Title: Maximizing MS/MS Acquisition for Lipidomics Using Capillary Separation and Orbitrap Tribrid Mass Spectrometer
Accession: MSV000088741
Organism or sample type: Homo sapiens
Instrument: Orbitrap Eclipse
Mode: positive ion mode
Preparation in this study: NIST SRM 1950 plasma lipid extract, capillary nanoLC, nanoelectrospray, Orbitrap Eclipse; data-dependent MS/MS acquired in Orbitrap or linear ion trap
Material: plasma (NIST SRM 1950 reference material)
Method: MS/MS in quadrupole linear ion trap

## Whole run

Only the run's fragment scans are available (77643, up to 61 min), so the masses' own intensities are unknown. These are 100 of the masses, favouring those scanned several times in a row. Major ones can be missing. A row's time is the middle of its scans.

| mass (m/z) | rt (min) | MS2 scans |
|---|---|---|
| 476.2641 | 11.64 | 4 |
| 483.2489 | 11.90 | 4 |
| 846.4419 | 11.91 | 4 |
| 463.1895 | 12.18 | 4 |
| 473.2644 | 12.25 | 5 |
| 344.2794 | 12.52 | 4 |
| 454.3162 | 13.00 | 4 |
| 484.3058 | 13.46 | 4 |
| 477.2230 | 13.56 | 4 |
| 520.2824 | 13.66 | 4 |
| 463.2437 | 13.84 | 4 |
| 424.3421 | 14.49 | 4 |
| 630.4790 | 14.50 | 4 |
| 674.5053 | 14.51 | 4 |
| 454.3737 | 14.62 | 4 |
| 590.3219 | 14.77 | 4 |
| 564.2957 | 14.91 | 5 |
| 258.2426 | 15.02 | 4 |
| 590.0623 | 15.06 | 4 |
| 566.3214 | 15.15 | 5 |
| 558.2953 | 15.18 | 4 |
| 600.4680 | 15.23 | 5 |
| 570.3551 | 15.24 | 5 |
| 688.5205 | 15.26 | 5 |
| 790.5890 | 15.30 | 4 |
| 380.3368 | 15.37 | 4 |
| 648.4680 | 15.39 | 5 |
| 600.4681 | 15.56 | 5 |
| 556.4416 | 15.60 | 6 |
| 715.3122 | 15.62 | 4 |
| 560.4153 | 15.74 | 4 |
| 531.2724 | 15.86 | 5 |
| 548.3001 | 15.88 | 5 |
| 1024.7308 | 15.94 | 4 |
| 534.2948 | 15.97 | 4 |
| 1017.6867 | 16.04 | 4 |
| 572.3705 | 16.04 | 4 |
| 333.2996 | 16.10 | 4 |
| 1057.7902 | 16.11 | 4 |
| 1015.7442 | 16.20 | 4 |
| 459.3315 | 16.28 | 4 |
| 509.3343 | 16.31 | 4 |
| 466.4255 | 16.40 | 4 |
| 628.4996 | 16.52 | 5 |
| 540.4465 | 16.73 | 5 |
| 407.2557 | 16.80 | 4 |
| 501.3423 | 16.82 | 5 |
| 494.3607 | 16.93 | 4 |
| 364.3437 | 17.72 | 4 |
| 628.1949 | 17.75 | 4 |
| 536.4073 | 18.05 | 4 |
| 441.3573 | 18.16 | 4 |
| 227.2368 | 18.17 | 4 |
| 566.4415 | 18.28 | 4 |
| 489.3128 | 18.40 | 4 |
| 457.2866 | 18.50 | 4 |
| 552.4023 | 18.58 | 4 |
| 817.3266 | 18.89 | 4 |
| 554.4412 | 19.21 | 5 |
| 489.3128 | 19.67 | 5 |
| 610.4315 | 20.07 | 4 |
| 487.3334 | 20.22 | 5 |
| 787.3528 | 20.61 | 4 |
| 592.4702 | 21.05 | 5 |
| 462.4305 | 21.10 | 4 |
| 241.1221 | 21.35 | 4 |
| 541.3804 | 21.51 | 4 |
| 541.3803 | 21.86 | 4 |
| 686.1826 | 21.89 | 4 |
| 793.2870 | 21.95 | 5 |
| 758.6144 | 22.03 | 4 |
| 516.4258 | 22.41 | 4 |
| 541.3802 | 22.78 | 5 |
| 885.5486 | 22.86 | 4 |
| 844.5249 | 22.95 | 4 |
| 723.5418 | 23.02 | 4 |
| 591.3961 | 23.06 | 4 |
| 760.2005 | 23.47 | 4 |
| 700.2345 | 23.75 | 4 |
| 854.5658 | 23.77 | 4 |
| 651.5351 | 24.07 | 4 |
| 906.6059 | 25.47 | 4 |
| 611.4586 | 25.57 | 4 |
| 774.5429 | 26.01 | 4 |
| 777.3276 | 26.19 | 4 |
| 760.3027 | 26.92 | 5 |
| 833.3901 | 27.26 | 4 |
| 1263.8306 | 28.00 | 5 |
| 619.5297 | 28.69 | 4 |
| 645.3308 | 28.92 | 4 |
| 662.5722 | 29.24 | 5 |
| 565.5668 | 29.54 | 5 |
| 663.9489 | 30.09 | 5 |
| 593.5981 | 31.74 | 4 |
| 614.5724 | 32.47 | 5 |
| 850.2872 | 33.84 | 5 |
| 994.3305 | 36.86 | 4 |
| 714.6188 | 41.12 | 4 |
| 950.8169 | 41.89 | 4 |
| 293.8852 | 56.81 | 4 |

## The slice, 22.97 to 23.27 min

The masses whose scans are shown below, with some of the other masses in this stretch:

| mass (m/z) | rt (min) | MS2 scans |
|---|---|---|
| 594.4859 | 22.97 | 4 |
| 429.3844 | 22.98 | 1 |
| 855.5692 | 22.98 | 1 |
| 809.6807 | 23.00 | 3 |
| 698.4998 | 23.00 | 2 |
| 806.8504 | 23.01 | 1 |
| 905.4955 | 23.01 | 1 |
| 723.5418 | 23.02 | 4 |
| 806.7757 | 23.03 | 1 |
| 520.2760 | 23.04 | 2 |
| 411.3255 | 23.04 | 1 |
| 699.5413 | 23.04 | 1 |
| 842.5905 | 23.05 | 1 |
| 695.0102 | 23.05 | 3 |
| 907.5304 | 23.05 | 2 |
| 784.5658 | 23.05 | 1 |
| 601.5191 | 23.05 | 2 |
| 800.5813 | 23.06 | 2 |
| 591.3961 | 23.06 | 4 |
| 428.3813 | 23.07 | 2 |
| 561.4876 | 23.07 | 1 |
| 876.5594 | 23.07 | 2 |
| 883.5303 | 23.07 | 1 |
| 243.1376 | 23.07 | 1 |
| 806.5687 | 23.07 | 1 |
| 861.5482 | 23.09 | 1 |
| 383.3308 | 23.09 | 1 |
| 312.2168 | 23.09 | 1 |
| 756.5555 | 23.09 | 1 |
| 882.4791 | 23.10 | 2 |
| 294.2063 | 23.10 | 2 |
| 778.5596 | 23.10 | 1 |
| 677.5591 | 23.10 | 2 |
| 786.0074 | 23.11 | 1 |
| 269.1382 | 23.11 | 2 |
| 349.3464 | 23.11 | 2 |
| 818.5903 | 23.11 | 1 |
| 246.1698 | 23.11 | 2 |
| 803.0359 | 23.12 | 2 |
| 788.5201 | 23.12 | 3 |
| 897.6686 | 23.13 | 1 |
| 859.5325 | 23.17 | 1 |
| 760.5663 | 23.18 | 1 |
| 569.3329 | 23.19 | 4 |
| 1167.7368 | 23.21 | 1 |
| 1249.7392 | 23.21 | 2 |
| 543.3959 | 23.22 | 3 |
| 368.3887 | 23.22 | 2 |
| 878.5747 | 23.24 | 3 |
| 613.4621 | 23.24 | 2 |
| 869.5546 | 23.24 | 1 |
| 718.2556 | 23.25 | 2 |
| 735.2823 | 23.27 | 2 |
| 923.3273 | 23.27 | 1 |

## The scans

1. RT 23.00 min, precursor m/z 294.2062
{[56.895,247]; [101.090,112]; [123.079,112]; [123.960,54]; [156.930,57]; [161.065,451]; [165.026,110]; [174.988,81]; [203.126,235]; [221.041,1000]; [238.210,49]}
Ion formula probably C17H28NO3+. Much of the strong signal is not assigned to this ion.

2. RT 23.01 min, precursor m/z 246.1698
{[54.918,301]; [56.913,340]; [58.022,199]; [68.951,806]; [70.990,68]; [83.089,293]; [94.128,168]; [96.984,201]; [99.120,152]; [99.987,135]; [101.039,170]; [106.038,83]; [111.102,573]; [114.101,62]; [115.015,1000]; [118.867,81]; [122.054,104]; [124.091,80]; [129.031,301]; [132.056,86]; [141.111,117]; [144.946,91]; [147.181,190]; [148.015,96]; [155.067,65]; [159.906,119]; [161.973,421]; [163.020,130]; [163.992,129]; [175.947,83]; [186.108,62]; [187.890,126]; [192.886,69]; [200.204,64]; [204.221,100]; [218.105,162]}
Ion formula probably C12H24NO4+. Much of the strong signal is not assigned to this ion.

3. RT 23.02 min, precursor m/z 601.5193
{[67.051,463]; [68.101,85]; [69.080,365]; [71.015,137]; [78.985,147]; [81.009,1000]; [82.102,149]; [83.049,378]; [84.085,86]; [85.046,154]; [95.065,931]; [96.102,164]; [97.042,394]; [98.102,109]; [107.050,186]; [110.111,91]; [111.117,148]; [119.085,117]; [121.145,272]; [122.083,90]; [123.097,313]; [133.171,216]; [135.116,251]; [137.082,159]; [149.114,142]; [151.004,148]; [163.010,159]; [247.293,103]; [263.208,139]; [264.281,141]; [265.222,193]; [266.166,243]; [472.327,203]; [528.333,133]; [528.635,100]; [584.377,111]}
Fragment formulas: 135.116 C10H15+, 83.049 C5H7O+. Ion formula probably C39H69O4+. Much of the strong signal is not assigned to this ion.

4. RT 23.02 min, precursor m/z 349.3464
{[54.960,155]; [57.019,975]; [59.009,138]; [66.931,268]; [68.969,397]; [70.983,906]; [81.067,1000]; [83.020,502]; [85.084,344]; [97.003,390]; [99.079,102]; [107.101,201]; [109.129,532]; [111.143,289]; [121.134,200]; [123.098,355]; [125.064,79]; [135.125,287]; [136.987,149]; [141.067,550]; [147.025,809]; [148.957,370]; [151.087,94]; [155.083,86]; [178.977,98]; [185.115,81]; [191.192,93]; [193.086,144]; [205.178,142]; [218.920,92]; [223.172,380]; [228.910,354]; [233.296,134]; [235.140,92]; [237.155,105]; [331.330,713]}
Composition C24H45O+; not identified further. A better scan would help confirm this. Much of the strong signal is not assigned to this ion.

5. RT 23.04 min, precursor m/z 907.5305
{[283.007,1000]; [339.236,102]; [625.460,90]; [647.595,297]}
Likely formula C47H81O13P ([M+Na]+, ion C47H81NaO13P+). (p = 0.87) Class: Glycerophospholipids. A better scan would help confirm this.

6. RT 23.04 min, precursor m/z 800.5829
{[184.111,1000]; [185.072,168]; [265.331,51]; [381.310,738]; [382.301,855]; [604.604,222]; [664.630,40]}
Ion formula probably C44H83NO9P+. This ion alone may not settle the call.

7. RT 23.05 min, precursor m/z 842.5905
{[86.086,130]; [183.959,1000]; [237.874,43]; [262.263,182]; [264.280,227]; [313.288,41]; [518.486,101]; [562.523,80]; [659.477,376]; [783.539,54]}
Ion formula probably C46H85NO10P+. Much of the strong signal is not assigned to this ion.

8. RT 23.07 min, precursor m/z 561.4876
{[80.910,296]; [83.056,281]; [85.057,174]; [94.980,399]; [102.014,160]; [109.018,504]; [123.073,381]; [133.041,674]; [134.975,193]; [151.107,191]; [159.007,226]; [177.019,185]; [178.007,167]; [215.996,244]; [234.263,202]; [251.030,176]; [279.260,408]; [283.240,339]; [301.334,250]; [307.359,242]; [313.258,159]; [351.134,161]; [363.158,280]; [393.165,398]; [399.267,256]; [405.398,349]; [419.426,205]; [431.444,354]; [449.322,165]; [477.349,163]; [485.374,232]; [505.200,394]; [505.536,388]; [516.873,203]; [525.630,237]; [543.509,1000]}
Ion formula probably C36H65O4+.

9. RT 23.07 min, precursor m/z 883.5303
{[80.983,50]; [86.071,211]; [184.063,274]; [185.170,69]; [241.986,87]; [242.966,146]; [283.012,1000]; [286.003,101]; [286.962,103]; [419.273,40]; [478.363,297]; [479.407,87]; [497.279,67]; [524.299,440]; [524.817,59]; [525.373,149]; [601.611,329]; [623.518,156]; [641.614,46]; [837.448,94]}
Assigned ions: 623.518 C36H72NaO6+, 525.373 C28H54NaO7+. Likely the lipid PI 36:3 (C45H81O13P, [M+Na]+). (p = 0.74)

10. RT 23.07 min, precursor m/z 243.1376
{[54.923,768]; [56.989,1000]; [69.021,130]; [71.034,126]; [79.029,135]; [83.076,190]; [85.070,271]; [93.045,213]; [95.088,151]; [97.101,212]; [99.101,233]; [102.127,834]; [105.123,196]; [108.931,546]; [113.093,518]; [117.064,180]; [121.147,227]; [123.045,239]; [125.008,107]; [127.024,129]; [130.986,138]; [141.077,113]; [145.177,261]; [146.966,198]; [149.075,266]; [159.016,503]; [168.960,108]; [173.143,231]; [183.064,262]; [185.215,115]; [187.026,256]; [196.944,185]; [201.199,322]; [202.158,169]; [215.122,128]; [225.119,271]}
No confident match or formula.

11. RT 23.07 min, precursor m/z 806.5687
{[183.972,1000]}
Ion formula probably C46H81NO8P+. Much of the strong signal is not assigned to this ion.

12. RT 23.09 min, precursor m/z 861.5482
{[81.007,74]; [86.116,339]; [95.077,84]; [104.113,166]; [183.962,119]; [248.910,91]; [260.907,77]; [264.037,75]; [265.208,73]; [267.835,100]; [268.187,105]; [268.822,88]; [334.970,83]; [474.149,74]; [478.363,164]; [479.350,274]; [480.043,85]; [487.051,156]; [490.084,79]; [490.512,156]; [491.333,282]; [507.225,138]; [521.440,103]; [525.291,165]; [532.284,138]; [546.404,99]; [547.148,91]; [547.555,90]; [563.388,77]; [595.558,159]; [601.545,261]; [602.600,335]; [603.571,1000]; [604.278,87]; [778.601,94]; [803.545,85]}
Elutes with scan 9, and the two masses fit one molecule, C45H81O13P, as [M+Na]+ there and [M+H]+ here. So this ion is probably C45H82O13P+.

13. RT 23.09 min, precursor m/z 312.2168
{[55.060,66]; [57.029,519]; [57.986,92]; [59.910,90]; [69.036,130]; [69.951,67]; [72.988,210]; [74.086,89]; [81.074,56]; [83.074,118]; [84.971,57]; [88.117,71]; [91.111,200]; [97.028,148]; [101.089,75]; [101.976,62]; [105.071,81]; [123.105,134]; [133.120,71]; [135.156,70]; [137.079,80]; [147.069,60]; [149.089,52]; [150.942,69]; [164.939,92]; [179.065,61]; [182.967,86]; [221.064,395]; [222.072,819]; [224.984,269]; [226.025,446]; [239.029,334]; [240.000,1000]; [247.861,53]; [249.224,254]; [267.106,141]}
Ion formula probably C17H30NO4+. Much of the strong signal is not assigned to this ion.

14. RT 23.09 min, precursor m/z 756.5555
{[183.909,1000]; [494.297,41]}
Ion formula probably C42H79NO8P+. A better scan would help confirm this. Much of the strong signal is not assigned to this ion.

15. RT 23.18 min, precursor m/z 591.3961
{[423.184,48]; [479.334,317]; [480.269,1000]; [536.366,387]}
Ion formula probably C38H56O3P+. A better scan would help confirm this. Much of the strong signal is not assigned to this ion.

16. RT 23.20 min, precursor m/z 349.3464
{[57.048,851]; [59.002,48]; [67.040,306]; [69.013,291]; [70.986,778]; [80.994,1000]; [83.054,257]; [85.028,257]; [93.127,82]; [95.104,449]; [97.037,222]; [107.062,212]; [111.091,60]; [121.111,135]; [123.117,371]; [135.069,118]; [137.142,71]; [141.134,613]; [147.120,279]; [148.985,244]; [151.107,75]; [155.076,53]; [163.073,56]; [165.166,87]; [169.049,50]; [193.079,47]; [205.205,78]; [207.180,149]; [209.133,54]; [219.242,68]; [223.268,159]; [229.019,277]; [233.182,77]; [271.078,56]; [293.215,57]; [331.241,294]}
Composition C24H45O+; not identified further. A better scan would help confirm this.

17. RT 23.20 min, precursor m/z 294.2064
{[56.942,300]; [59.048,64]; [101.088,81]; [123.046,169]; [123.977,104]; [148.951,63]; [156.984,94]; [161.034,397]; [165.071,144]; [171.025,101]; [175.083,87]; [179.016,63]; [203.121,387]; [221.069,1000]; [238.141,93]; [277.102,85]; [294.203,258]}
Ion formula probably C17H28NO3+. Much of the strong signal is not assigned to this ion.

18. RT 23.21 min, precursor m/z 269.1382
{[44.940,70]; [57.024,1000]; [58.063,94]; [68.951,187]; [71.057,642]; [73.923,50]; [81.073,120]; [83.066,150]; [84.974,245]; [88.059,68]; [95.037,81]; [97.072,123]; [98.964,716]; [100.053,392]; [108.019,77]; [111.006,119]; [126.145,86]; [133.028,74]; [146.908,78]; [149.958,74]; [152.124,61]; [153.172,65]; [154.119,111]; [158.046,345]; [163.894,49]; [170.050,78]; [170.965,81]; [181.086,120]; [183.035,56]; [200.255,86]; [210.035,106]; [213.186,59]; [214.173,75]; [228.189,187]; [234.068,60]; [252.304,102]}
No annotation.

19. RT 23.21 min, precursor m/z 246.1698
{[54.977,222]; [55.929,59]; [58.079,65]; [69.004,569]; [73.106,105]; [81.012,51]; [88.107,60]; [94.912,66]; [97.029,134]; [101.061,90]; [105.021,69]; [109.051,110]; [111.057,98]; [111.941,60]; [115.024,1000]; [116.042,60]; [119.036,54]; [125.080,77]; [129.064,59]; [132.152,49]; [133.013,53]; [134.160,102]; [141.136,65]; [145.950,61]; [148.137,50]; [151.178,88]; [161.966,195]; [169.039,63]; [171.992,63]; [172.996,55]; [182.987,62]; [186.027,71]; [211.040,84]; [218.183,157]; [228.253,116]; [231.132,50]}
Ion formula probably C12H24NO4+. Much of the strong signal is not assigned to this ion.

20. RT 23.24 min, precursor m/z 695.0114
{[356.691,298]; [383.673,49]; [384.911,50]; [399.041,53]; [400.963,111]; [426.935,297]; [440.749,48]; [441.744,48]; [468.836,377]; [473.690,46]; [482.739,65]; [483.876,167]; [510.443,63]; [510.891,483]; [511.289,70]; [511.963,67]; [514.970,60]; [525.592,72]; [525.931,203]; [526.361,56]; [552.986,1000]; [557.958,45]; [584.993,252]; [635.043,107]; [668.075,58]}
Likely inorganic or metal-containing ion. (p = 0.65)

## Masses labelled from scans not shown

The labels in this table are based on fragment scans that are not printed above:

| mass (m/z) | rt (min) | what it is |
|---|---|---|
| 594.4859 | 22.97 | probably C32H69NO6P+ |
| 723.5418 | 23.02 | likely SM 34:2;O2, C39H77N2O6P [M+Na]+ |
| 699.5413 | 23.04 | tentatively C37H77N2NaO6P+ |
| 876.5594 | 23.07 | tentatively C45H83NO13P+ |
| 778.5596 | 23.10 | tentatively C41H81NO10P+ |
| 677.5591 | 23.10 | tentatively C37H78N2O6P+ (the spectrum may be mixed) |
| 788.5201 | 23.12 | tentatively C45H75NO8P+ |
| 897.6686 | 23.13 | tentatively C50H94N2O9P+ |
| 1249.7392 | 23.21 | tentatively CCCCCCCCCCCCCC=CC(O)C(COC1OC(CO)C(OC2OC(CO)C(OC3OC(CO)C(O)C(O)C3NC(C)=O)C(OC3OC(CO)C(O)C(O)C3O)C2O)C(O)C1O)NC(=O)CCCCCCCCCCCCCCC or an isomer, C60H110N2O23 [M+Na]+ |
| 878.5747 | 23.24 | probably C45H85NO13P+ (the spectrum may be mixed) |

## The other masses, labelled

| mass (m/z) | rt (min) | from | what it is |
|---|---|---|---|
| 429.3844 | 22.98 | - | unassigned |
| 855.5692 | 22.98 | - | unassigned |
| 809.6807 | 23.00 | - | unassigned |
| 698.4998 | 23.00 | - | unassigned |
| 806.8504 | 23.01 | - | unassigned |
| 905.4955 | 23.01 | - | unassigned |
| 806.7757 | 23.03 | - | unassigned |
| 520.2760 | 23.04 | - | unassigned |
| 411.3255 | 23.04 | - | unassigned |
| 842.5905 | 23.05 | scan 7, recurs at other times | tentatively C46H85NO10P+ (the spectrum may be mixed) (perhaps background, or a peak's tail) |
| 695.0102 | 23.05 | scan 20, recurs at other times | probably an inorganic or metal-containing ion (perhaps background, or a peak's tail) |
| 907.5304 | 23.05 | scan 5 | probably C47H81O13P [M+Na]+ |
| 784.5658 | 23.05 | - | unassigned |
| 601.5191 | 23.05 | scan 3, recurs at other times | tentatively C39H69O4+ (the spectrum may be mixed) (perhaps background, or a peak's tail) |
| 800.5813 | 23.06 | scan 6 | tentatively C44H83NO9P+ |
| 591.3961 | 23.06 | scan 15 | tentatively C38H56O3P+ (the spectrum may be mixed) |
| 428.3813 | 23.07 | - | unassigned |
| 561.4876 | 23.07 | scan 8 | tentatively C36H65O4+ |
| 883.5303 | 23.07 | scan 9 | likely PI 36:3, C45H81O13P [M+Na]+ |
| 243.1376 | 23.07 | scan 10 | unassigned |
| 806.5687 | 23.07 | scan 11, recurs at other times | tentatively C46H81NO8P+ (the spectrum may be mixed) (perhaps background, or a peak's tail) |
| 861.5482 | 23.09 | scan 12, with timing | probably [M+H]+ of the molecule that gives 883.5303 (likely PI 36:3) |
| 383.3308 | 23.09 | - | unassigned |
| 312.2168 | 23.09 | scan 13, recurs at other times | tentatively C17H30NO4+ (the spectrum may be mixed) (perhaps background, or a peak's tail) |
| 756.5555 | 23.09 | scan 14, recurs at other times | tentatively C42H79NO8P+ (the spectrum may be mixed) (perhaps background, or a peak's tail) |
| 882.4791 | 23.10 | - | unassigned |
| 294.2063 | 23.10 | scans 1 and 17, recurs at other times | tentatively C17H28NO3+ (the spectrum may be mixed) (perhaps background, or a peak's tail) |
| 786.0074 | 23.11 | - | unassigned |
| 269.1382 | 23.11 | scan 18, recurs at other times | unassigned (perhaps background, or a peak's tail) |
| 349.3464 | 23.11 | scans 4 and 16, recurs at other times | probably C24H45O+ (the spectrum may be mixed) (perhaps background, or a peak's tail) |
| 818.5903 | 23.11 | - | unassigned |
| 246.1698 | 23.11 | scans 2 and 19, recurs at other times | tentatively C12H24NO4+ (the spectrum may be mixed) (perhaps background, or a peak's tail) |
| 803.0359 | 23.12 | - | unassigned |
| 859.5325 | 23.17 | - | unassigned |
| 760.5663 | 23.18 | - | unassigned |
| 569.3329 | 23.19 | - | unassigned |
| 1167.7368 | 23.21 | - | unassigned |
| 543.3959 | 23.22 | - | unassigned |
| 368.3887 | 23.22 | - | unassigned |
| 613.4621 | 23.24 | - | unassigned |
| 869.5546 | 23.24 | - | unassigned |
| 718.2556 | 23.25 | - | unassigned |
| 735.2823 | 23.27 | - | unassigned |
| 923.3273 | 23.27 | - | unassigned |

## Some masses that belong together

- At 23.07 min, 2 masses probably come from one molecule, likely PI 36:3 (C45H81O13P): 883.5303 [M+Na]+ and 861.5482 [M+H]+.